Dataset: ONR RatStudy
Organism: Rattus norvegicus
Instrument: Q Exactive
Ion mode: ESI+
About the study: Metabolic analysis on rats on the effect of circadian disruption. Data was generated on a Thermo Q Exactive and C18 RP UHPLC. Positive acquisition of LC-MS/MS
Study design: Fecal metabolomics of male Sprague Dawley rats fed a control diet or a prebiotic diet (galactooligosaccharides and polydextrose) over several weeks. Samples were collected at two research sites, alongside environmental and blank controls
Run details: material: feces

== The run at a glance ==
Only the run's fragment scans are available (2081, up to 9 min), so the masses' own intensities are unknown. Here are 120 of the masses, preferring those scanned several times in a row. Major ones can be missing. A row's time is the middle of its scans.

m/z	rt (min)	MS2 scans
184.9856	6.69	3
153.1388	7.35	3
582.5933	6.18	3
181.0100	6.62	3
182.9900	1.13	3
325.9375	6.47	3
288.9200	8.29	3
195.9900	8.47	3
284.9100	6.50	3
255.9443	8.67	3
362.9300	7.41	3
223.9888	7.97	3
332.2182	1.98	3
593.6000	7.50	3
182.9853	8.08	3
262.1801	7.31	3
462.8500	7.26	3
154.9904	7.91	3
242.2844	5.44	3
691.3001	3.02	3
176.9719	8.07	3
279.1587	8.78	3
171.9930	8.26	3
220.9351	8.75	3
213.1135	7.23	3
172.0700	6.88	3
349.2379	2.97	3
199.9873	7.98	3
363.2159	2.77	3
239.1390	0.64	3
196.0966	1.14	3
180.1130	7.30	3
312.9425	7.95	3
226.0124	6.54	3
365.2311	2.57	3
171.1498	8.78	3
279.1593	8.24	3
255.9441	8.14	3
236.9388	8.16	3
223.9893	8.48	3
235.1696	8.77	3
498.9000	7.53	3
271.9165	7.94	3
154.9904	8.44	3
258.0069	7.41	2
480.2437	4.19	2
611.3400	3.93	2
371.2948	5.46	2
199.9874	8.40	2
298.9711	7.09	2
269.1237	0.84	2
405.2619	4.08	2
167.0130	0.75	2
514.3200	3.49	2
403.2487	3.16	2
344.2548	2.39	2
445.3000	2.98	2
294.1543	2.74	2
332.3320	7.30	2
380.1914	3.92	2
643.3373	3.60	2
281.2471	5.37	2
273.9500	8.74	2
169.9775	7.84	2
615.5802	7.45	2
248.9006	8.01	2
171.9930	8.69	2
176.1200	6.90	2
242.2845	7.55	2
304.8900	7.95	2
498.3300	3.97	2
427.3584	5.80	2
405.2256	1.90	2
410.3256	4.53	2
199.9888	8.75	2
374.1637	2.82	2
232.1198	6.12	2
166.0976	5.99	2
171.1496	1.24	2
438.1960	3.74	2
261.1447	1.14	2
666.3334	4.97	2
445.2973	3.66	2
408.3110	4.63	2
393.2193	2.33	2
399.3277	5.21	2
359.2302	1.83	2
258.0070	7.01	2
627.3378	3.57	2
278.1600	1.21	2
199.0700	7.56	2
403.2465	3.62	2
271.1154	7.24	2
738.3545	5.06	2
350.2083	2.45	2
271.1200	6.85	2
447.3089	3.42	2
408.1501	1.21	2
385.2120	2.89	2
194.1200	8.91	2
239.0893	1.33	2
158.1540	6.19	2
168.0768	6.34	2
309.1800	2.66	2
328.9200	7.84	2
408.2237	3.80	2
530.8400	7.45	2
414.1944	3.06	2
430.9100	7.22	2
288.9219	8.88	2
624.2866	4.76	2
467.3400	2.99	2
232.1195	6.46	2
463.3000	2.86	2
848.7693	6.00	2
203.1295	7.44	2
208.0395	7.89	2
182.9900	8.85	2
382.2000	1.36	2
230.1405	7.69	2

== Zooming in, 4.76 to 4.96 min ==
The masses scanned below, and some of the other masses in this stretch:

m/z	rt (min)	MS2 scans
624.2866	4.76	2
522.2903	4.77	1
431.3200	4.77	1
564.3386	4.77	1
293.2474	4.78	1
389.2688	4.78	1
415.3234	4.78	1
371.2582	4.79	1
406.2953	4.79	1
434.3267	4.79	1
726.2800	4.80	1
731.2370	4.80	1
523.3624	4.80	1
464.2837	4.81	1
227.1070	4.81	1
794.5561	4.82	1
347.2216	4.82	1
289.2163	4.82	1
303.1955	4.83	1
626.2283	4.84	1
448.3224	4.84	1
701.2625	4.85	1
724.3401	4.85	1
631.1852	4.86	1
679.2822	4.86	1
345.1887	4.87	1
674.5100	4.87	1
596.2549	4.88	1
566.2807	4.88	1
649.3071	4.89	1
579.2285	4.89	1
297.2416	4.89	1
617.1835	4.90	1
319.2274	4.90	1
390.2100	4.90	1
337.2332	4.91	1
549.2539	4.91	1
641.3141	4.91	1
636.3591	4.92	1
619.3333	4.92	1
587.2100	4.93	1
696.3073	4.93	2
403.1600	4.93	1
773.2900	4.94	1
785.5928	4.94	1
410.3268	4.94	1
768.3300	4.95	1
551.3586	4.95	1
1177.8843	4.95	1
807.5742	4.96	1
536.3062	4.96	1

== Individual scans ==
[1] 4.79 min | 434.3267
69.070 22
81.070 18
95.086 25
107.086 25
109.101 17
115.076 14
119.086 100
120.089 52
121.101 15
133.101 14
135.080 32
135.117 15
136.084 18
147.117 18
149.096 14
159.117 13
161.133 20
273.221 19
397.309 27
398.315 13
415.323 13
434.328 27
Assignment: Ion formula C26H44NO4+; adduct and structure open.
Assigned peaks:
69.070 C5H9+
81.070 C6H9+
95.086 C7H11+
107.086 C8H11+
109.101 C8H13+
115.076 C6H11O2+
119.086 C9H11+
121.101 C9H13+
133.101 C10H13+
135.080 C9H11O+
135.117 C10H15+
147.117 C11H15+
149.096 C10H13O+
159.117 C12H15+
161.133 C12H17+
273.221 C19H29O+
434.328 C26H44NO4+ precursor

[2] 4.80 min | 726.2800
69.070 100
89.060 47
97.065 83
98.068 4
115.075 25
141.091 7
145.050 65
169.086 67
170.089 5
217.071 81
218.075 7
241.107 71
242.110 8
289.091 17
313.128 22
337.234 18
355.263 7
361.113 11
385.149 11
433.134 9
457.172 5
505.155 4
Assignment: By mass alone: 89.060 C4H9O2+, 69.070 C5H9+. Possible markers: 89.060 (polyethylene glycol unit).

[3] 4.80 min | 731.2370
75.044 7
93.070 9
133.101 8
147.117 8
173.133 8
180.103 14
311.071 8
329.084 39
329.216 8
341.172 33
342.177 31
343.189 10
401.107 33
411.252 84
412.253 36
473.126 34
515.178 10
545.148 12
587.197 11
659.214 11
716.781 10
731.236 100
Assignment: By mass alone: 173.133 C13H17+, 147.117 C11H15+, 133.101 C10H13+, 93.070 C7H9+, 75.044 C3H7O2+.

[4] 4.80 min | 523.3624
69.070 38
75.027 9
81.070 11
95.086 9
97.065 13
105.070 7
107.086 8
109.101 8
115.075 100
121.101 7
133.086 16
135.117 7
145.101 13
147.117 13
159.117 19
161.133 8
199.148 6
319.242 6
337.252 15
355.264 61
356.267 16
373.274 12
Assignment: Tentative composition C30H51O7+.
Assigned peaks:
69.070 C5H9+
81.070 C6H9+
95.086 C7H11+
97.065 C6H9O+
105.070 C8H9+
107.086 C8H11+
109.101 C8H13+
115.075 C6H11O2+
121.101 C9H13+
135.117 C10H15+
145.101 C11H13+
147.117 C11H15+
159.117 C12H15+
161.133 C12H17+
199.148 C15H19+
373.274 C24H37O3+

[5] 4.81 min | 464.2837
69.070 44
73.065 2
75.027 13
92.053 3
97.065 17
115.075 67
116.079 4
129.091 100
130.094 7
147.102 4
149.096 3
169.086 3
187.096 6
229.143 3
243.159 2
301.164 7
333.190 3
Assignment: Tentative formulas, best first: C26H42NO4S+ 0.51; C22H42NO9+ 0.08. If C26H42NO4S+: fragments: 301.164 C19H25OS+, 187.096 C9H15O4+, 147.102 C7H15O3+, 129.091 C7H13O2+, 115.075 C6H11O2+, 97.065 C6H9O+, 75.027 C3H7S+, 69.070 C5H9+.

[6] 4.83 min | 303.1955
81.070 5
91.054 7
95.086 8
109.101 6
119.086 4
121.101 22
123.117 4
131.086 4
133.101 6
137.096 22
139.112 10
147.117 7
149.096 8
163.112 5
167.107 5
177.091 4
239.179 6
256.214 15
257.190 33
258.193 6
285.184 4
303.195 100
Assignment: Ion formula C19H27O3+; adduct and structure open. Likely class: Prenol lipids.
Assigned peaks:
81.070 C6H9+
91.054 C7H7+
95.086 C7H11+
109.101 C8H13+
119.086 C9H11+
121.101 C9H13+
123.117 C9H15+
131.086 C10H11+
133.101 C10H13+
137.096 C9H13O+
139.112 C9H15O+
147.117 C11H15+
149.096 C10H13O+
163.112 C11H15O+
167.107 C10H15O2+
177.091 C11H13O2+
239.179 C18H23+ (CH2O2 + H2O lost)
257.190 C18H25O+ (CH2O2 lost)
285.184 C19H25O2+ (H2O lost)
303.195 C19H27O3+ precursor

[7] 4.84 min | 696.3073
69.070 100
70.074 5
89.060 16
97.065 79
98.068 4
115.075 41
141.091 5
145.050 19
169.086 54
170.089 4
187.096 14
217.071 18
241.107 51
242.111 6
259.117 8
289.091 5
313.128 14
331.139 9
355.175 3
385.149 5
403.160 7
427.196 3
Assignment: Tentative formulas, best first: C30H50NO17+ 0.59. The first would be C30H46O17 as [M+NH4]+. If C30H50NO17+: peaks explained: 403.160 C18H27O10+, 385.149 C18H25O9+, 331.139 C15H23O8+, 313.128 C15H21O7+, 289.091 C12H17O8+, 259.117 C12H19O6+, 241.107 C12H17O5+, 217.071 C9H13O6+, 187.096 C9H15O4+, 169.086 C9H13O3+, 145.050 C6H9O4+, 141.091 C8H13O2+, 115.075 C6H11O2+, 97.065 C6H9O+, 89.060 C4H9O2+, 69.070 C5H9+.

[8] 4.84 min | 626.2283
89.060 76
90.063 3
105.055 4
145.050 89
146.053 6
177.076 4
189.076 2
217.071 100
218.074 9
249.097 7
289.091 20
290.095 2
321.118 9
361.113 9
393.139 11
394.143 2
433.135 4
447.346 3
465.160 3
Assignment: C25H40NO17+; most likely C25H36O17 as [M+NH4]+. No structure assigned.
Possible structures for C25H36O17 [M+NH4]+ (probability):
COC(=O)C(C)OC(=O)C(C)OC(=O)C(C)OC(=O)C(C)OC(=O)C(C)OC(=O)C(C)OC(=O)C(C)OC(=O)C(C)O (in silico), p=19%
not listed, p=81%
Assigned peaks:
89.060 C4H9O2+
145.050 C6H9O4+
177.076 C7H13O5+
217.071 C9H13O6+
249.097 C10H17O7+
289.091 C12H17O8+
321.118 C13H21O9+
361.113 C15H21O10+
393.139 C16H25O11+
433.135 C18H25O12+

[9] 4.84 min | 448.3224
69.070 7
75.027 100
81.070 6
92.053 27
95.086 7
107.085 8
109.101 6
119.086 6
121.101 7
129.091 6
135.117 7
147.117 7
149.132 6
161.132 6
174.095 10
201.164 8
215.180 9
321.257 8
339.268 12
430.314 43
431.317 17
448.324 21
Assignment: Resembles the [M+H-H2O]+ spectrum of Met-CDCA (CSCCC(NC(=O)CCC(C)C1CCC2C3C(O)CC4CC(O)CCC4(C)C3CCC12C)C(=O)O, m/z 506.3299); the precursor differs by -C2H2O2. Ion formula C27H46NO2S+. The scaffold is a hypothesis.
Assigned peaks:
75.027 C3H7S+
81.070 C6H9+
92.053 C3H10NS+
95.086 C7H11+
107.085 C8H11+
109.101 C8H13+
119.086 C9H11+
121.101 C9H13+
135.117 C10H15+
147.117 C11H15+
149.132 C11H17+
161.132 C12H17+
174.095 C8H16NOS+
201.164 C15H21+
215.180 C16H23+
321.257 C24H33+
339.268 C24H35O+
430.314 C27H44NOS+ (H2O lost)
448.324 C27H46NO2S+ precursor

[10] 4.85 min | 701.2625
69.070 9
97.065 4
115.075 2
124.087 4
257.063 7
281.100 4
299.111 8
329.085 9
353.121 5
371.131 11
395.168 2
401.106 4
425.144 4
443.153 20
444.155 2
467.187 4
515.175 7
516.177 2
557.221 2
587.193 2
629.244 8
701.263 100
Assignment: Tentative composition C30H46NaO17+.
Assigned peaks:
69.070 C5H9+
97.065 C6H9O+
115.075 C6H11O2+
257.063 C9H14NaO7+
281.100 C12H18NaO6+
371.131 C15H24NaO9+
467.187 C21H32NaO10+
587.193 C24H36NaO15+
701.263 C30H46NaO17+ precursor

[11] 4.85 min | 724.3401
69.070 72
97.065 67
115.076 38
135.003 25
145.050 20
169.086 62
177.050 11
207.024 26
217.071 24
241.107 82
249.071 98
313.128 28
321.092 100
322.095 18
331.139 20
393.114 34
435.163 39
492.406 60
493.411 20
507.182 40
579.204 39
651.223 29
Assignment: By mass alone: 69.070 C5H9+.

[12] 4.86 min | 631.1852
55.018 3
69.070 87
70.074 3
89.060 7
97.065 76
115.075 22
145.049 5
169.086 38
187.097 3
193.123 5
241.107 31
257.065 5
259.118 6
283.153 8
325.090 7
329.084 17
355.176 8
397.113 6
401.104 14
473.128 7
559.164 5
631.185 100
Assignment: Comes out with scan 8, and the two masses fit one molecule, C25H36O17, as [M+NH4]+ there and [M+Na]+ here. That would make the ion C25H36NaO17+.
Assigned peaks:
69.070 C5H9+
89.060 C4H9O2+
97.065 C6H9O+
115.075 C6H11O2+
145.049 C6H9O4+
169.086 C9H13O3+
193.123 C12H17O2+
241.107 C12H17O5+
259.118 C12H19O6+
325.090 C13H18NaO8+
329.084 C12H18NaO9+
355.176 C18H27O7+
401.104 C15H22NaO11+
631.185 C25H36NaO17+ precursor

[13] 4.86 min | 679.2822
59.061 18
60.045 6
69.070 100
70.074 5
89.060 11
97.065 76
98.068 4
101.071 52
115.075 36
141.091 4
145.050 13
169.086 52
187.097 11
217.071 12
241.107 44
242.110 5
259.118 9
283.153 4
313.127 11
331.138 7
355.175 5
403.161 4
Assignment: By mass alone: 101.071 C4H9N2O+, 89.060 C4H9O2+, 69.070 C5H9+, 60.045 C2H6NO+, 59.061 C2H7N2+.

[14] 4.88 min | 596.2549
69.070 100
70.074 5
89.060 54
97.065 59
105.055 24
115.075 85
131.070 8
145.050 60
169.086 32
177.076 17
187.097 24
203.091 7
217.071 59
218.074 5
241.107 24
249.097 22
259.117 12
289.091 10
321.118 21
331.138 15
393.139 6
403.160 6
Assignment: Tentative formulas, best first: C25H42NO15+ 0.55. The first would be C25H38O15 as [M+NH4]+. If C25H42NO15+: fragment formulas: 403.160 C18H27O10+, 393.139 C16H25O11+, 331.138 C15H23O8+, 321.118 C13H21O9+, 289.091 C12H17O8+, 259.117 C12H19O6+, 249.097 C10H17O7+, 241.107 C12H17O5+, 217.071 C9H13O6+, 203.091 C9H15O5+, 187.097 C9H15O4+, 177.076 C7H13O5+, 169.086 C9H13O3+, 145.050 C6H9O4+, 131.070 C6H11O3+, 115.075 C6H11O2+, 105.055 C4H9O3+, 97.065 C6H9O+, 89.060 C4H9O2+, 69.070 C5H9+.

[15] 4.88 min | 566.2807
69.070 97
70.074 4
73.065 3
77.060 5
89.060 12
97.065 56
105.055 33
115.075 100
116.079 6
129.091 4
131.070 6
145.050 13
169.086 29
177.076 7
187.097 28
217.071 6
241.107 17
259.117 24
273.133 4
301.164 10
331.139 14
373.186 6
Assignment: C25H44NO13+; most likely C25H40O13 as [M+NH4]+. No structure assigned.
Assigned peaks:
69.070 C5H9+
77.060 C3H9O2+
89.060 C4H9O2+
97.065 C6H9O+
105.055 C4H9O3+
115.075 C6H11O2+
129.091 C7H13O2+
131.070 C6H11O3+
145.050 C6H9O4+
169.086 C9H13O3+
177.076 C7H13O5+
187.097 C9H15O4+
217.071 C9H13O6+
241.107 C12H17O5+
259.117 C12H19O6+
301.164 C15H25O6+
331.139 C15H23O8+
373.186 C18H29O8+

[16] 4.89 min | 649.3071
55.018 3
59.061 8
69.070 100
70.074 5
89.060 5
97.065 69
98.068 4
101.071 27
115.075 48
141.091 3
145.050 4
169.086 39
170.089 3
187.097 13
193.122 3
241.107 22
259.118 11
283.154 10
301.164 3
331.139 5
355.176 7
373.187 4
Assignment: By mass alone: 101.071 C4H9N2O+, 69.070 C5H9+, 59.061 C2H7N2+.

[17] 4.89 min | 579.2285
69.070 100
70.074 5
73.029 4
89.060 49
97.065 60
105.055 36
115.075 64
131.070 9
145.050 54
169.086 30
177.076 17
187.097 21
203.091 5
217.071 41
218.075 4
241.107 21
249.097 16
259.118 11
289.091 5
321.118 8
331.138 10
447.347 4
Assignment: By mass alone: 105.055 C4H9O3+, 89.060 C4H9O2+, 69.070 C5H9+. Possible markers: 89.060 (polyethylene glycol unit). Tentative formulas, best first: C25H39O15+ 0.49.

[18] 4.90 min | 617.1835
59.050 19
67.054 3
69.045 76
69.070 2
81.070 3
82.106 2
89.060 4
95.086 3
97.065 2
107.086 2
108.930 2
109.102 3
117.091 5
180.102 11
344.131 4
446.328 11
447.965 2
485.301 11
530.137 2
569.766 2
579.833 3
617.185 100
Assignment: By mass alone: 69.045 C3H5N2+, 59.050 C3H7O+.

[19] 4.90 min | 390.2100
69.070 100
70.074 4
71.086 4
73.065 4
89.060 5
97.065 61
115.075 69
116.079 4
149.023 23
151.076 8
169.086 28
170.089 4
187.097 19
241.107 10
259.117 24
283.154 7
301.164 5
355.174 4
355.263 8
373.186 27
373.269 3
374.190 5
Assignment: Tentative formulas, best first: C18H32NO8+ 0.54. The first would be C18H28O8 as [M+NH4]+. If C18H32NO8+: assigned product ions: 373.186 C18H29O8+, 301.164 C15H25O6+, 283.154 C15H23O5+, 259.117 C12H19O6+, 241.107 C12H17O5+, 187.097 C9H15O4+, 169.086 C9H13O3+, 151.076 C9H11O2+, 149.023 C8H5O3+, 115.075 C6H11O2+, 97.065 C6H9O+, 89.060 C4H9O2+, 71.086 C5H11+, 69.070 C5H9+.

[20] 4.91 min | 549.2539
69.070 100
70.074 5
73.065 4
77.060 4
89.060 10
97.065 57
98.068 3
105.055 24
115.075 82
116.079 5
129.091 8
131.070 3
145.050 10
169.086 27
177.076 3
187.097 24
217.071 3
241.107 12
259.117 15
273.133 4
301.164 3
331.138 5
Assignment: Comes out with scan 15, and the two masses fit one molecule, C25H40O13, as [M+NH4]+ there and [M+H]+ here. That would make the ion C25H41O13+.
Assigned peaks:
69.070 C5H9+
89.060 C4H9O2+
97.065 C6H9O+
105.055 C4H9O3+
115.075 C6H11O2+
129.091 C7H13O2+
145.050 C6H9O4+
169.086 C9H13O3+
187.097 C9H15O4+
241.107 C12H17O5+
259.117 C12H19O6+
331.138 C15H23O8+

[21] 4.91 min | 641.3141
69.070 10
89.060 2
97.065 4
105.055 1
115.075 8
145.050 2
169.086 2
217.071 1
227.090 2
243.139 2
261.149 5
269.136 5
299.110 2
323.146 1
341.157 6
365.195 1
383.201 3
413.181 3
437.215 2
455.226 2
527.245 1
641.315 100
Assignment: C30H50NaO13+; most likely C30H50O13 as [M+Na]+. No structure assigned. Likely class: Carboxylic acids and derivatives. Another ion of the same compound would help confirm this.
Assigned peaks:
69.070 C5H9+
89.060 C4H9O2+
97.065 C6H9O+
105.055 C4H9O3+
115.075 C6H11O2+
145.050 C6H9O4+
169.086 C9H13O3+
217.071 C9H13O6+
227.090 C9H16NaO5+
243.139 C16H19O2+
261.149 C16H21O3+
269.136 C12H22NaO5+
299.110 C12H20NaO7+
323.146 C15H24NaO6+
341.157 C15H26NaO7+
527.245 C24H40NaO11+
641.315 C30H50NaO13+ precursor

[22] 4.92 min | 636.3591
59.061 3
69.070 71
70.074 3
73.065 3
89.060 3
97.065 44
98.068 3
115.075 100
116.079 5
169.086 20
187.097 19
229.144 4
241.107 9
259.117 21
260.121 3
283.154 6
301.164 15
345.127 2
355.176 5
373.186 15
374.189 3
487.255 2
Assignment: Comes out with scan 21, and the two masses fit one molecule, C30H50O13, as [M+Na]+ there and [M+NH4]+ here. That would make the ion C30H54NO13+.
Assigned peaks:
69.070 C5H9+
97.065 C6H9O+
115.075 C6H11O2+
169.086 C9H13O3+
187.097 C9H15O4+
229.144 C12H21O4+
241.107 C12H17O5+
259.117 C12H19O6+
283.154 C15H23O5+
301.164 C15H25O6+
355.176 C18H27O7+
373.186 C18H29O8+

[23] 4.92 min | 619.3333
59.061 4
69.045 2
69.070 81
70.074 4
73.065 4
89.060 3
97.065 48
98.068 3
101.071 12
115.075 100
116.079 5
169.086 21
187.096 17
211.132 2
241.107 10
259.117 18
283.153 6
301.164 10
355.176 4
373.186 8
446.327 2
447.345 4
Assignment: Elutes with scan 21, and the two masses fit one molecule, C30H50O13, as [M+Na]+ there and [M+H]+ here. The ion is then C30H51O13+.
Possible structures for C30H50O13 [M+H]+ (probability):
COCC(OC(=O)CC1(C)OCCC(C)O1)C(CCOC(=O)CC1(C)OCCC(C)O1)OC(=O)CC1(C)OCCC(C)O1, p=19%
not listed, p=81%
Assigned peaks:
69.070 C5H9+
73.065 C4H9O+
97.065 C6H9O+
115.075 C6H11O2+
169.086 C9H13O3+
187.096 C9H15O4+
241.107 C12H17O5+
259.117 C12H19O6+
283.153 C15H23O5+
301.164 C15H25O6+
355.176 C18H27O7+
373.186 C18H29O8+

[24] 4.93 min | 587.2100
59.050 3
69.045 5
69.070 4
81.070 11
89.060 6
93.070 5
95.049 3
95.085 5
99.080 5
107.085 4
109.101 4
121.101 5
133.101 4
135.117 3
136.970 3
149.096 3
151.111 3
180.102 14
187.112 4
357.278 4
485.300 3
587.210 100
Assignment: Elutes with scan 15, and the two masses fit one molecule, C25H40O13, as [M+NH4]+ there and [M+K]+ here. That would make the ion C25H40KO13+.
Assigned peaks:
59.050 C3H7O+
69.070 C5H9+
81.070 C6H9+
89.060 C4H9O2+
93.070 C7H9+
95.049 C6H7O+
95.085 C7H11+
99.080 C6H11O+
107.085 C8H11+
109.101 C8H13+
121.101 C9H13+
133.101 C10H13+
135.117 C10H15+
149.096 C10H13O+
151.111 C10H15O+
187.112 C13H15O+
587.210 C25H40KO13+ precursor

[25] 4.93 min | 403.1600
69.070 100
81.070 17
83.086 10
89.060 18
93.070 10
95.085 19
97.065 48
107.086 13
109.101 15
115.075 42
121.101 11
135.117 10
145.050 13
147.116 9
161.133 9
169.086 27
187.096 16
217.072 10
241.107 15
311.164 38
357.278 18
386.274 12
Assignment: Tentative composition C18H27O10+.
Assigned peaks:
69.070 C5H9+
81.070 C6H9+
83.086 C6H11+
89.060 C4H9O2+
93.070 C7H9+
95.085 C7H11+
97.065 C6H9O+
107.086 C8H11+
109.101 C8H13+
115.075 C6H11O2+
121.101 C9H13+
135.117 C10H15+
145.050 C6H9O4+
147.116 C11H15+
161.133 C12H17+
169.086 C9H13O3+
187.096 C9H15O4+
217.072 C9H13O6+
241.107 C12H17O5+

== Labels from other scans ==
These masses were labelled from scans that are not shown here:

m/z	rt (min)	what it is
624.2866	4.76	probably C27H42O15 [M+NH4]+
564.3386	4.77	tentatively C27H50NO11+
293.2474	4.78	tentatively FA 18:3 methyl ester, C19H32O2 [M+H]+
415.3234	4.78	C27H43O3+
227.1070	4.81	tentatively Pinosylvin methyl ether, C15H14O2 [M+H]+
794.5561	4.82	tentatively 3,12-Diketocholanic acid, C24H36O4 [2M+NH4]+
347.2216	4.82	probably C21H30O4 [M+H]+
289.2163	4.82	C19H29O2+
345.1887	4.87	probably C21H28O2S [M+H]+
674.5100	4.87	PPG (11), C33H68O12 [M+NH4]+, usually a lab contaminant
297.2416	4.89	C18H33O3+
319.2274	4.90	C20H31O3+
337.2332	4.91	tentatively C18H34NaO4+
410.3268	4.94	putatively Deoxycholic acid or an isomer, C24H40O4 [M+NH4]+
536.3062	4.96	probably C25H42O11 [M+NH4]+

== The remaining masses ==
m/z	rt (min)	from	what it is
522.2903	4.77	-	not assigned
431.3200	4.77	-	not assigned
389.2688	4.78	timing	probably [M+H]+ of the molecule that gives 794.5561 (tentatively 3,12-Diketocholanic acid)
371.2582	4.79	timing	probably [M+H-H2O]+ of the molecule that gives 794.5561 (tentatively 3,12-Diketocholanic acid)
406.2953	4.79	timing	probably [M+NH4]+ of the molecule that gives 794.5561 (tentatively 3,12-Diketocholanic acid)
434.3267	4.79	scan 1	C26H44NO4+
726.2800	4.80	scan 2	not assigned
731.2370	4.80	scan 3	not assigned
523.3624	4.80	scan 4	tentatively C30H51O7+
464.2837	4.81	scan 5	not assigned
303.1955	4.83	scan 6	C19H27O3+
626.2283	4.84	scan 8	probably C25H36O17 [M+NH4]+
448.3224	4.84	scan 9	C27H46NO2S+
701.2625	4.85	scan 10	tentatively C30H46NaO17+
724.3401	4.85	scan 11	not assigned
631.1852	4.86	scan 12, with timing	probably [M+Na]+ of the molecule that gives 626.2283 (C25H36O17)
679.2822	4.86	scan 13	not assigned
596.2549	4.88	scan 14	not assigned
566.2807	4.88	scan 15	probably C25H40O13 [M+NH4]+
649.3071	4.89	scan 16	not assigned
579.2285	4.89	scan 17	not assigned
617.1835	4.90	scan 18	not assigned
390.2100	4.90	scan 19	not assigned
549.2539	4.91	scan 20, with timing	probably [M+H]+ of the molecule that gives 566.2807 (C25H40O13)
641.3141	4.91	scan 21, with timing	probably [M+Na]+ of the molecule that gives 636.3591 (C30H50O13)
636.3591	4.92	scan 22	probably C30H50O13 [M+NH4]+
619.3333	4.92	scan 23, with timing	probably [M+H]+ of the molecule that gives 636.3591 (C30H50O13)
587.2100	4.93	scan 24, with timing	probably [M+K]+ of the molecule that gives 566.2807 (C25H40O13)
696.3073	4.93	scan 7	not assigned
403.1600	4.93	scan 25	tentatively C18H27O10+
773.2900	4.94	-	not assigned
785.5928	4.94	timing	probably [2M+H]+ of the molecule that gives 410.3268 (putatively Deoxycholic acid or an isomer)
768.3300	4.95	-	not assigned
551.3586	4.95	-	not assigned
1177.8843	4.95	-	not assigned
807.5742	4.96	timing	probably [2M+Na]+ of the molecule that gives 410.3268 (putatively Deoxycholic acid or an isomer)

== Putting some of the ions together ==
- At 4.82 min, 4 masses probably come from one molecule, tentatively 3,12-Diketocholanic acid (C24H36O4): 794.5561 [2M+NH4]+, 389.2688 [M+H]+, 406.2953 [M+NH4]+ and 371.2582 [M+H-H2O]+.
- At 4.84 min, 2 masses probably come from one molecule, C25H36O17: 626.2283 [M+NH4]+ and 631.1852 [M+Na]+.
- At 4.88 min, 3 masses probably come from one molecule, C25H40O13: 566.2807 [M+NH4]+, 549.2539 [M+H]+ and 587.2100 [M+K]+.
- At 4.92 min, 3 masses probably come from one molecule, C30H50O13: 636.3591 [M+NH4]+, 619.3333 [M+H]+ and 641.3141 [M+Na]+.
- At 4.94 min, 3 masses probably come from one molecule, putatively Deoxycholic acid or an isomer (C24H40O4): 410.3268 [M+NH4]+, 785.5928 [2M+H]+ and 807.5742 [2M+Na]+.